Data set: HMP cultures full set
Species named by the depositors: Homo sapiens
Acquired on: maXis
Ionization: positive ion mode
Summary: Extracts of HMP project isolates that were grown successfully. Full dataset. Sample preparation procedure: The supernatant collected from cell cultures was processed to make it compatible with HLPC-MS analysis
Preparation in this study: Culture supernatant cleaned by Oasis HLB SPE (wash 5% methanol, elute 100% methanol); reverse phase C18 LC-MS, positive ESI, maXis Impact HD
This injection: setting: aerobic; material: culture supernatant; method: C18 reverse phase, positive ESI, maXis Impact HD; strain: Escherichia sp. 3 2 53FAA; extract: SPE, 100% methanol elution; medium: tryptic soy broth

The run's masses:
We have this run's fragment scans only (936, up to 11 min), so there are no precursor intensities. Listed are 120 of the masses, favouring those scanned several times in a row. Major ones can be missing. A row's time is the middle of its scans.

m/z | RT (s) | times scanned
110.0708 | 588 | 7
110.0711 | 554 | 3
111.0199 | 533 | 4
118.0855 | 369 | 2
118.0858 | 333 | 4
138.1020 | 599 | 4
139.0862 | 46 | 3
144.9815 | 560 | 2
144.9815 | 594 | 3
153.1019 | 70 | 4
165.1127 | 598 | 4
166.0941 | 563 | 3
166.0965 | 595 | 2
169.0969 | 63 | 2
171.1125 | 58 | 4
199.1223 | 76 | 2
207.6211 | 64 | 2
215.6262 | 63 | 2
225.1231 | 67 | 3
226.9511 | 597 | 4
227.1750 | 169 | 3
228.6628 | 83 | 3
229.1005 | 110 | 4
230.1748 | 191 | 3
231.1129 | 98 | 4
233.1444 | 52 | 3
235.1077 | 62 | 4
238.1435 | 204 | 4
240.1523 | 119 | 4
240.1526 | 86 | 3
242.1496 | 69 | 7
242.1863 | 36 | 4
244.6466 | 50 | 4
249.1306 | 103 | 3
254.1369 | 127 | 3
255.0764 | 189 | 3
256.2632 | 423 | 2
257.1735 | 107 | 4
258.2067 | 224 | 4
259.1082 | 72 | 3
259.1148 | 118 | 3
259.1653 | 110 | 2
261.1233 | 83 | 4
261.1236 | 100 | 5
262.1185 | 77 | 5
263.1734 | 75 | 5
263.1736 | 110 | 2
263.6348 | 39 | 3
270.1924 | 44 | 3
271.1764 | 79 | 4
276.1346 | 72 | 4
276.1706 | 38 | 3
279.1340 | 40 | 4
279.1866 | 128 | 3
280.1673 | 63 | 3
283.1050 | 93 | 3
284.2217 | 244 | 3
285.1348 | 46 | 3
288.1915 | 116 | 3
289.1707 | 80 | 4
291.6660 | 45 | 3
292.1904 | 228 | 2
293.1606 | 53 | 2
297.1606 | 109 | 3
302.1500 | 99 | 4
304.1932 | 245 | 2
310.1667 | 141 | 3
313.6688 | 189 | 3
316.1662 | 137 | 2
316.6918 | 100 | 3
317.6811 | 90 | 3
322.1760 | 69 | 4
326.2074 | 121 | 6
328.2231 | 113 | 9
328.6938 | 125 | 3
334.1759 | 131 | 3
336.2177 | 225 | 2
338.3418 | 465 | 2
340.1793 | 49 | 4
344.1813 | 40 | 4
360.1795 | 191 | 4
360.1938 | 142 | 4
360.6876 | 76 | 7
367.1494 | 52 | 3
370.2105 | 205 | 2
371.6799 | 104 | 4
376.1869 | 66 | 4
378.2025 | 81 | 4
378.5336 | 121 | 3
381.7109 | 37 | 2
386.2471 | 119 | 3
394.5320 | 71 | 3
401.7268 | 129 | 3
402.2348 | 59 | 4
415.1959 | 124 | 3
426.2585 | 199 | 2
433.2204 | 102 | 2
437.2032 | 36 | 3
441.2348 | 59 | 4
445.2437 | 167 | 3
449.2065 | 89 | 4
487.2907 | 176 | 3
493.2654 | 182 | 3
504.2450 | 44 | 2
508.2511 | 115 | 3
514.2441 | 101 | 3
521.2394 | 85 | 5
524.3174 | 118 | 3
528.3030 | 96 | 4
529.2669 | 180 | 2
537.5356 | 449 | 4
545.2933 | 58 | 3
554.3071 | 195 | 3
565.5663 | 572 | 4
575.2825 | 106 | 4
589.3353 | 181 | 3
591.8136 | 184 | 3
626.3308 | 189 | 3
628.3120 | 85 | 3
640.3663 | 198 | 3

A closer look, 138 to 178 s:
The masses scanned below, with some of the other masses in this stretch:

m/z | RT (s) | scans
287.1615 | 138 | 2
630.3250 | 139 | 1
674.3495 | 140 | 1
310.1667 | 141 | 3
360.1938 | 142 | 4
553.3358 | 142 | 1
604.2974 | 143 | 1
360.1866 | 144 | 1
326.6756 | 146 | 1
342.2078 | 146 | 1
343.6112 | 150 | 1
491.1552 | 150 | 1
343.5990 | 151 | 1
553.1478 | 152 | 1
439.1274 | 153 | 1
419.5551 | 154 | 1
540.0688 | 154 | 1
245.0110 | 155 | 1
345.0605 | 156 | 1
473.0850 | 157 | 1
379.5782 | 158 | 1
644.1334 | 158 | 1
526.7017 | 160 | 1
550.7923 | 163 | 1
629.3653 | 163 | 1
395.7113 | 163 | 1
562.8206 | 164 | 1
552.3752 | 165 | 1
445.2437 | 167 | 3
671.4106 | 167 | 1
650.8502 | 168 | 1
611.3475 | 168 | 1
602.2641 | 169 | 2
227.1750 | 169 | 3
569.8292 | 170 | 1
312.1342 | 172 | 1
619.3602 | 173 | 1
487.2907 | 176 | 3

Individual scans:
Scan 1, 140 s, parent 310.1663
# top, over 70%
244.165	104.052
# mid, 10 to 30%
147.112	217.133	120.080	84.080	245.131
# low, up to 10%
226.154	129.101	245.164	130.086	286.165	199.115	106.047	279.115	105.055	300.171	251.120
Low-mass fragments fit 84.080 C5H10N+. Possible markers: 84.080 (lysine or pipecolate immonium).

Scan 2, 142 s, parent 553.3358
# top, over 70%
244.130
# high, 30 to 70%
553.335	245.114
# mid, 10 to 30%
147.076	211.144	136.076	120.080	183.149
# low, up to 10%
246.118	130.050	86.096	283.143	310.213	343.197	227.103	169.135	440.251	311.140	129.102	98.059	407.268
Tentatively CC(C)CC(N)C(=O)N1CCCC1C(=O)NC(C(=O)N1CCCC1C(=O)NC(CCC(N)=O)C(=O)O)C(C)C or a related isomer (C26H44N6O7, [M+H]+).
Annotated peaks:
  86.096 = C5H12N+
  130.050 = C5H8NO3+
  136.076 = C8H10NO+
  147.076 = C5H11N2O3+
  183.149 = C10H19N2O+
  211.144 = C11H19N2O2+
  244.130 = C10H18N3O4+
  245.114 = C11H13N6O+
  283.143 = C17H19N2O2+
  343.197 = C15H27N4O5+
  553.335 = precursor

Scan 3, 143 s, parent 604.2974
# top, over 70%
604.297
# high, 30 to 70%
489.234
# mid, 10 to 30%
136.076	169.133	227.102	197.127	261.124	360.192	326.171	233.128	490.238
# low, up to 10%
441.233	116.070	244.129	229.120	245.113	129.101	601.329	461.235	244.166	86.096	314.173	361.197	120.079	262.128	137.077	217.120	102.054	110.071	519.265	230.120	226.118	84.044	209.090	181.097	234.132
[M+H]+ of C29H41N5O9; probably beta-casochemotide-1, CC(C)C(NC(=O)C1CCCN1C(=O)C(N)Cc1ccc(O)cc1)C(=O)NC(CCC(=O)O)C(=O)N1CCCC1C(=O)O or a near isomer. Likely class: Polypeptides.
Annotated peaks:
  84.044 = C4H6NO+
  86.096 = C5H12N+
  102.054 = C4H8NO2+
  110.071 = C5H8N3+
  116.070 = C5H10NO2+
  129.101 = C6H13N2O+
  136.076 = C8H10NO+
  169.133 = C9H17N2O+
  181.097 = C9H13N2O2+
  197.127 = C10H17N2O2+
  226.118 = C10H16N3O3+
  227.102 = C10H15N2O4+
  229.120 = C13H15N3O+•
  233.128 = C13H17N2O2+
  244.129 = C10H18N3O4+
  244.166 = C11H22N3O3+
  245.113 = C10H17N2O5+
  261.124 = C14H17N2O3+
  314.173 = C19H24NO3+
  326.171 = C15H24N3O5+
  360.192 = C19H26N3O4+
  441.233 = C20H33N4O7+
  489.234 = C24H33N4O7+
  519.265 = C27H39N2O8+ (C2H3N3O lost)
  604.297 = precursor

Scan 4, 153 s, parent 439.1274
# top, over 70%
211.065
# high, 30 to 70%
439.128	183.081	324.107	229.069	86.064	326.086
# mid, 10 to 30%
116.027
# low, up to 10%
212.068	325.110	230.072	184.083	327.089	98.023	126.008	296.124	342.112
Formula candidates: C18H23N4O7S+ 0.08.

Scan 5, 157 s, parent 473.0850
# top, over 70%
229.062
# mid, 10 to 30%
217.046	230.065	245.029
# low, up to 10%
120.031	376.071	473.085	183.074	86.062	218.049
Formula candidates: C18H21N2O11S+ 0.24.

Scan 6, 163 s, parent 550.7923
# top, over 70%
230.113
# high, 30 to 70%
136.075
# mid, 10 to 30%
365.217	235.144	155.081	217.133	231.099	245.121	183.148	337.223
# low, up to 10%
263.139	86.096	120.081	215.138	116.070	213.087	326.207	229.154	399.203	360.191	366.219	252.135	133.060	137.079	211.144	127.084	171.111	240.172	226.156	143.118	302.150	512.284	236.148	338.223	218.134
Low-mass fragments fit 116.070 C5H10NO2+, 86.096 C5H12N+.

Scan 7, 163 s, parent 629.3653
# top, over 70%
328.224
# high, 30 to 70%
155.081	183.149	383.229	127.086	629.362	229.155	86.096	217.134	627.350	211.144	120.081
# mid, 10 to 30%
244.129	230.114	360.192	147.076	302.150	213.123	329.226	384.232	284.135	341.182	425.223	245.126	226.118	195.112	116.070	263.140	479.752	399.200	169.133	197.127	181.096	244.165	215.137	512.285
Tentatively CCC(C)C(NC(=O)C1CCCN1C(=O)C(Cc1ccccc1)NC(=O)C1CCCN1C(=O)CN)C(=O)NC(C(=O)O)C(C)C or a related isomer (C32H48N6O7, [M+H]+). Likely class: Polypeptides.
Annotated peaks:
  86.096 = C5H12N+
  116.070 = C5H10NO2+
  127.086 = C6H11N2O+
  147.076 = C5H11N2O3+
  155.081 = C7H11N2O2+
  169.133 = C9H17N2O+
  181.096 = C9H13N2O2+
  183.149 = C10H19N2O+
  195.112 = C10H15N2O2+
  197.127 = C10H17N2O2+
  211.144 = C11H19N2O2+
  213.123 = C10H17N2O3+
  215.137 = C10H19N2O3+
  217.134 = C13H17N2O+
  226.118 = C10H16N3O3+
  229.155 = C11H21N2O3+
  244.129 = C10H18N3O4+
  244.165 = C11H22N3O3+
  284.135 = C11H18N5O4+
  302.150 = C16H20N3O3+
  341.182 = C15H25N4O5+
  383.229 = C18H31N4O5+
  425.223 = C19H31N5O6+•
  512.285 = C27H38N5O5+
  629.362 = precursor
Possible structures for C32H48N6O7 [M+H]+ (probability):
  0.28 CCC(C)C(NC(=O)C1CCCN1C(=O)C(Cc1ccccc1)NC(=O)C1CCCN1C(=O)CN)C(=O)NC(C(=O)O)C(C)C
  0.05 CC(C)CC(NC(=O)C1CCCN1C(=O)C(Cc1ccccc1)NC(=O)C1CCCN1C(=O)CN)C(=O)NC(C(=O)O)C(C)C (in silico)
  0.67 not listed

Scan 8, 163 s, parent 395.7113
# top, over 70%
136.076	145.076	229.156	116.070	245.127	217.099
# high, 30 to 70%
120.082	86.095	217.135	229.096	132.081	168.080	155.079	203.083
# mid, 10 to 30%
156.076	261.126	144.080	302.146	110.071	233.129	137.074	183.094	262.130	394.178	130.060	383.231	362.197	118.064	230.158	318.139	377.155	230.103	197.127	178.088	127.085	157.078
Low-mass fragments fit 136.076 C8H10NO+, 132.081 C9H10N+, 116.070 C5H10NO2+, 86.095 C5H12N+. Possible markers: 136.076 (tyrosine immonium), 86.095 (leucine or isoleucine immonium).

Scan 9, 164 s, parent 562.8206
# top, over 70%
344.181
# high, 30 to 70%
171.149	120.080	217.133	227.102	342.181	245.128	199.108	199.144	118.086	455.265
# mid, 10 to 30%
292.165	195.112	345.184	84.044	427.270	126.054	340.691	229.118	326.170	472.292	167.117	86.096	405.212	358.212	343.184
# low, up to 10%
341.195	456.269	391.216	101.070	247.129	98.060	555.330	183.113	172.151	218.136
Low-mass fragments fit 118.086 C5H12NO2+, 101.070 C4H9N2O+, 86.096 C5H12N+, 84.044 C4H6NO+. Possible markers: 84.044 (glutamate or glutamine fragment).

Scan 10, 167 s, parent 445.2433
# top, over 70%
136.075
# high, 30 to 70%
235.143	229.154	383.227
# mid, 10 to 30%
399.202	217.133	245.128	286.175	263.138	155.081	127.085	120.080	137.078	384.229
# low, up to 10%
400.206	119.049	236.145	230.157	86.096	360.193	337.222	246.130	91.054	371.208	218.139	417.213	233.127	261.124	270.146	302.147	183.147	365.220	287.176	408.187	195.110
Formula candidates: C23H33N4O5+ 0.10. Losses from the precursor: C2H6O to 399.202. Low-mass fragments fit 86.096 C5H12N+.

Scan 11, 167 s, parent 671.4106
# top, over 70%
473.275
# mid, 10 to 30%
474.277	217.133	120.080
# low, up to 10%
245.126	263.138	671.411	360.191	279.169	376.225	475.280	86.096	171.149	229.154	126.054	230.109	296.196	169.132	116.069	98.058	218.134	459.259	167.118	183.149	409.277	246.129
Tentatively CC(C)CC(NC(=O)C(Cc1ccccc1)NC(=O)C1CCCN1C(=O)C1CCCN1C(=O)C(NC(=O)C(N)C(C)C)C(C)C)C(=O)O or a related isomer (C35H54N6O7, [M+H]+). Likely class: Polypeptides.
Annotated peaks:
  217.133 = C13H17N2O+
  263.138 = C14H19N2O3+
  279.169 = C15H23N2O3+
  360.191 = C19H26N3O4+
  473.275 = C25H37N4O5+
  671.411 = precursor

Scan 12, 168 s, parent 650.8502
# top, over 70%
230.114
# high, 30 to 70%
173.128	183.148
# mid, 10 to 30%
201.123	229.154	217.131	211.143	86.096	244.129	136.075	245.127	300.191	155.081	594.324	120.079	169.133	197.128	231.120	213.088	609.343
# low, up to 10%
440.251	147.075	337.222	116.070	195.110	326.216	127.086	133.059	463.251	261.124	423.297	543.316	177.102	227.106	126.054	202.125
Low-mass fragments fit 147.075 C5H11N2O3+, 116.070 C5H10NO2+, 86.096 C5H12N+. Possible markers: 86.096 (leucine or isoleucine immonium).

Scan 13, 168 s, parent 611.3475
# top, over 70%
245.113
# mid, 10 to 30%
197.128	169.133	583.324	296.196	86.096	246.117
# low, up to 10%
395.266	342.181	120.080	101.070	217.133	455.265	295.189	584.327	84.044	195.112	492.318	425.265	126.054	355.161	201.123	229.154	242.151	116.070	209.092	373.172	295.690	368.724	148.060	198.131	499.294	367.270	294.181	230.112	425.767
Low-mass fragments fit 101.070 C4H9N2O+, 86.096 C5H12N+.

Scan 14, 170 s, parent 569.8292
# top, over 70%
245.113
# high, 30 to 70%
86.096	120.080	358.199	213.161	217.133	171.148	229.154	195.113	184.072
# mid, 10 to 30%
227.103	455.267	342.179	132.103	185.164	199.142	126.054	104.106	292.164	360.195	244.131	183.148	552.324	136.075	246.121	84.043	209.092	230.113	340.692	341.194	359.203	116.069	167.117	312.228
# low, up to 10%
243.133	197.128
Low-mass fragments fit 104.106 C5H14NO+, 86.096 C5H12N+. Possible markers: 104.106 (choline).

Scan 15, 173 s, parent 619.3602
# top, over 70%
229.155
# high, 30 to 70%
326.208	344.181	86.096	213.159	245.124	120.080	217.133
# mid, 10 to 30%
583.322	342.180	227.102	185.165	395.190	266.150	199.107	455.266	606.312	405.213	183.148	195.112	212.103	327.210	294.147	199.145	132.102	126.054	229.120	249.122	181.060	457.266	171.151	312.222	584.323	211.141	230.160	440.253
Low-mass fragments fit 86.096 C5H12N+. Possible markers: 86.096 (leucine or isoleucine immonium).

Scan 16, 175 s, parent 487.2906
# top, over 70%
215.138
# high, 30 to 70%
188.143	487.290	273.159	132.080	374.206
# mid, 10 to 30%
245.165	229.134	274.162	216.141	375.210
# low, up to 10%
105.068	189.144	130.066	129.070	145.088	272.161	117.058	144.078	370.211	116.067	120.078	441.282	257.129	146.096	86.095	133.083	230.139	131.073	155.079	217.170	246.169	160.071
Likely formula C26H38N4O5 ([M+H]+, ion C26H39N4O5+).
Annotated peaks:
  129.070 = C10H9+
  132.080 = C9H10N+
  188.143 = C13H18N+
  215.138 = C10H19N2O3+
  229.134 = C14H17N2O+
  245.165 = C15H21N2O+
  273.159 = C16H21N2O2+
  370.211 = C21H28N3O3+
  374.206 = C20H28N3O4+
  441.282 = C25H37N4O3+ (CH2O2 lost)
  487.290 = precursor

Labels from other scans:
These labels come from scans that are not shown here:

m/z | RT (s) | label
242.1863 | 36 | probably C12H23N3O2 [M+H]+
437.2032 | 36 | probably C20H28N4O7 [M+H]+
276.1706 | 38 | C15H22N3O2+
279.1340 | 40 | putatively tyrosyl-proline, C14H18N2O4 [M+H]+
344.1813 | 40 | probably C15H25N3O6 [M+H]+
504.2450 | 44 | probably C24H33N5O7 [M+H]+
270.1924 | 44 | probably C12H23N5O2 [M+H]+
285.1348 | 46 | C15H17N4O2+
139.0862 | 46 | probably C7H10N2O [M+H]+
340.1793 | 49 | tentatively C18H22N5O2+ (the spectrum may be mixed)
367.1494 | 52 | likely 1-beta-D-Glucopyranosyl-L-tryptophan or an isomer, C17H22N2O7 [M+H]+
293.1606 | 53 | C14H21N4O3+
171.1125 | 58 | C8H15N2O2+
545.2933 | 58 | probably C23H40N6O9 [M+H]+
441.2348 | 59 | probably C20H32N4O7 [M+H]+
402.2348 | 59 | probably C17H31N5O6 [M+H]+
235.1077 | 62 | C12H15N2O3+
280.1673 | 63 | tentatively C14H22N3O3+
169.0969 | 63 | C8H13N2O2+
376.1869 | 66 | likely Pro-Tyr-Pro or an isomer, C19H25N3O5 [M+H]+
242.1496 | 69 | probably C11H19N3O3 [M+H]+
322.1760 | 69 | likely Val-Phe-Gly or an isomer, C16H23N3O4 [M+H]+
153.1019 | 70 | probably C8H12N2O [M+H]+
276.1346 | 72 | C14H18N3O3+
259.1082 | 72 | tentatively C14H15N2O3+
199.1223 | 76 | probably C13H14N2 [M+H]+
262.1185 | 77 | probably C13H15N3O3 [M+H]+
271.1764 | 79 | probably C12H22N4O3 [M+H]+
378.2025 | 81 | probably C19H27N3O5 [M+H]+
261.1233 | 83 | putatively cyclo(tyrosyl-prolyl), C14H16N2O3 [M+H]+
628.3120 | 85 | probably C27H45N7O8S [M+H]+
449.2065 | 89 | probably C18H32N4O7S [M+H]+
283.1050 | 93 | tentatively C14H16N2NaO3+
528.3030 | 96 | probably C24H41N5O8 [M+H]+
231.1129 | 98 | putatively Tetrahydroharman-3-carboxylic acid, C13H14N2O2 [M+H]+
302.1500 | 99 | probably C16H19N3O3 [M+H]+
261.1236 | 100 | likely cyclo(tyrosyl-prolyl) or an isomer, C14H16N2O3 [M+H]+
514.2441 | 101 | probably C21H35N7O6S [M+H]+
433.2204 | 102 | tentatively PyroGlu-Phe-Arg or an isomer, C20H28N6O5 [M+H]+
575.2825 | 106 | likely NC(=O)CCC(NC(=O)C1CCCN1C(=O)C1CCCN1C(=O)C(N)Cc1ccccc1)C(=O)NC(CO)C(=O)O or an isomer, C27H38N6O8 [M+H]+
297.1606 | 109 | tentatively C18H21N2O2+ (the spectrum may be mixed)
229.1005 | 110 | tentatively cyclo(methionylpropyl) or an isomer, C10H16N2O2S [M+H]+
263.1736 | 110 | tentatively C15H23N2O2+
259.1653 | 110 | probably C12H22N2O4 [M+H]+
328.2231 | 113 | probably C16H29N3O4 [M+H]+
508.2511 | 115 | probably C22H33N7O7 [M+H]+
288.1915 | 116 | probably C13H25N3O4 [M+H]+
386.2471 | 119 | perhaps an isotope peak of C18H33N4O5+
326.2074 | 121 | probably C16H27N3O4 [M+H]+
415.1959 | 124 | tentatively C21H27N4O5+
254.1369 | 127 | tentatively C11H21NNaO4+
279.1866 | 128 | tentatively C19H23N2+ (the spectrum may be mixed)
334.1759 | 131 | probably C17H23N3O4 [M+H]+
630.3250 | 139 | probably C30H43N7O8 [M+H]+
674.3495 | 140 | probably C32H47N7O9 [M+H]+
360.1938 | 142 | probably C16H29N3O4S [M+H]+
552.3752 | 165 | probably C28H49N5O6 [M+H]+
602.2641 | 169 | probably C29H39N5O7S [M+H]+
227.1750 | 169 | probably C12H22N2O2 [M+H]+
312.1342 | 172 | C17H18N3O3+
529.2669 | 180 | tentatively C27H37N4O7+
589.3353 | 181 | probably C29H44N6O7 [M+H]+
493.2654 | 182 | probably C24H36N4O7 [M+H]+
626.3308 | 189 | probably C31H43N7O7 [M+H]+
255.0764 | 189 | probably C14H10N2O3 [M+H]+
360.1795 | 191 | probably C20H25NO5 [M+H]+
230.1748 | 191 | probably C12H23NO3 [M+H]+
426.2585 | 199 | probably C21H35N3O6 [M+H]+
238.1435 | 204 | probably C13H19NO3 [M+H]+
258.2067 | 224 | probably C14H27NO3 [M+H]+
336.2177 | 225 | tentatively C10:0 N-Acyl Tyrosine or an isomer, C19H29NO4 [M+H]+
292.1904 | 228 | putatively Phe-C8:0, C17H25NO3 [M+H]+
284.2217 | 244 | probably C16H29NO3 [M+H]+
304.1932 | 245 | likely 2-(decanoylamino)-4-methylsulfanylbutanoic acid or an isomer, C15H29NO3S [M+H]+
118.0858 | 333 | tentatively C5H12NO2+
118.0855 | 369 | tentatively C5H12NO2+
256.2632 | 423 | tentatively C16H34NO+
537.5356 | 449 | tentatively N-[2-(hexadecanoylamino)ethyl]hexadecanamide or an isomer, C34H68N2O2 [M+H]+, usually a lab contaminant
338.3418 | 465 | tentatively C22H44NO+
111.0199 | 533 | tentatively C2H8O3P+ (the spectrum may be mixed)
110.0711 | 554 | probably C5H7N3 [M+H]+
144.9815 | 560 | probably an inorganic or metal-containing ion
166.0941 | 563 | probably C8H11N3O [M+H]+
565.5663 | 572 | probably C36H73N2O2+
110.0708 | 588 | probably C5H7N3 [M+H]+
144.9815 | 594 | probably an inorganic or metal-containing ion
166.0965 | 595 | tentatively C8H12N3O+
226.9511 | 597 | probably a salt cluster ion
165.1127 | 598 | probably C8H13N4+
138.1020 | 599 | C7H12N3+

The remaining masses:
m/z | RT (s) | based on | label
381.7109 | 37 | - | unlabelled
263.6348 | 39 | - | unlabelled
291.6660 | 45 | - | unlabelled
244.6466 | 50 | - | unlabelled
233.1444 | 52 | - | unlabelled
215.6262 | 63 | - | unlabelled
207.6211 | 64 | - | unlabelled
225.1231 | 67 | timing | probably [M+H-NH3]+ of the molecule that gives 242.1496 (C11H19N3O3)
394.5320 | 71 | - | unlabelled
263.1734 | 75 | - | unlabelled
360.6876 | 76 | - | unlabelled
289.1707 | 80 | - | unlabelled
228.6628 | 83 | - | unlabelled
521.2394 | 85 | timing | probably [2M+H]+ of the molecule that gives 261.1233 (putatively cyclo(tyrosyl-prolyl))
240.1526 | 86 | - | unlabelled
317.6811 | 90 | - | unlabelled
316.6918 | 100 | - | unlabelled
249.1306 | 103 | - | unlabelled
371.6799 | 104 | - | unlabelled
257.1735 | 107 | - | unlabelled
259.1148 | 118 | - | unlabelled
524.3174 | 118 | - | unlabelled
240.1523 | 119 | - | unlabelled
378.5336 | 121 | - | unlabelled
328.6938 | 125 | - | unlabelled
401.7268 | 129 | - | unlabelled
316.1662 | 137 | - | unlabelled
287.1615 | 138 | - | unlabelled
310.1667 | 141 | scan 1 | unlabelled
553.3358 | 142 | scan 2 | tentatively CC(C)CC(N)C(=O)N1CCCC1C(=O)NC(C(=O)N1CCCC1C(=O)NC(CCC(N)=O)C(=O)O)C(C)C or an isomer, C26H44N6O7 [M+H]+
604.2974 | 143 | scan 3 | likely beta-casochemotide-1 or an isomer, C29H41N5O9 [M+H]+
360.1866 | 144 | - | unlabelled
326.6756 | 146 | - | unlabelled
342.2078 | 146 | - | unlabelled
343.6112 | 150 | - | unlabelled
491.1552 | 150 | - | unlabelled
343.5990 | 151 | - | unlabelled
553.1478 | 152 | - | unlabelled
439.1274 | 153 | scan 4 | unlabelled
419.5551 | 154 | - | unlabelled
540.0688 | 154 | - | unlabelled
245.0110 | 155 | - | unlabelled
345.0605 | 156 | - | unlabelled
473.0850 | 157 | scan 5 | unlabelled
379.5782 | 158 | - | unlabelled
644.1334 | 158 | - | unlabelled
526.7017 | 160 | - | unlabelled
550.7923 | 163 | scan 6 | unlabelled
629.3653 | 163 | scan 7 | tentatively CCC(C)C(NC(=O)C1CCCN1C(=O)C(Cc1ccccc1)NC(=O)C1CCCN1C(=O)CN)C(=O)NC(C(=O)O)C(C)C or an isomer, C32H48N6O7 [M+H]+
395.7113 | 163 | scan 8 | unlabelled
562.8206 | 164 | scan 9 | unlabelled
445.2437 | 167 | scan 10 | unlabelled
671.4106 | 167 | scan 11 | tentatively CC(C)CC(NC(=O)C(Cc1ccccc1)NC(=O)C1CCCN1C(=O)C1CCCN1C(=O)C(NC(=O)C(N)C(C)C)C(C)C)C(=O)O or an isomer, C35H54N6O7 [M+H]+
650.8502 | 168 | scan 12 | unlabelled
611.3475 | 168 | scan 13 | unlabelled
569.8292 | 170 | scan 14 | unlabelled
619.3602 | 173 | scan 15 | unlabelled
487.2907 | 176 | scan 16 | probably C26H38N4O5 [M+H]+
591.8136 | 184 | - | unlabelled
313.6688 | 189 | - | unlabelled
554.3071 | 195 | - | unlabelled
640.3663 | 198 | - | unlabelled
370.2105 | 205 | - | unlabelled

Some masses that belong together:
- At 69 s, 2 masses probably come from one molecule, C11H19N3O3: 242.1496 [M+H]+ and 225.1231 [M+H-NH3]+.
- At 83 s, 2 masses probably come from one molecule, putatively cyclo(tyrosyl-prolyl) (C14H16N2O3): 261.1233 [M+H]+ and 521.2394 [2M+H]+.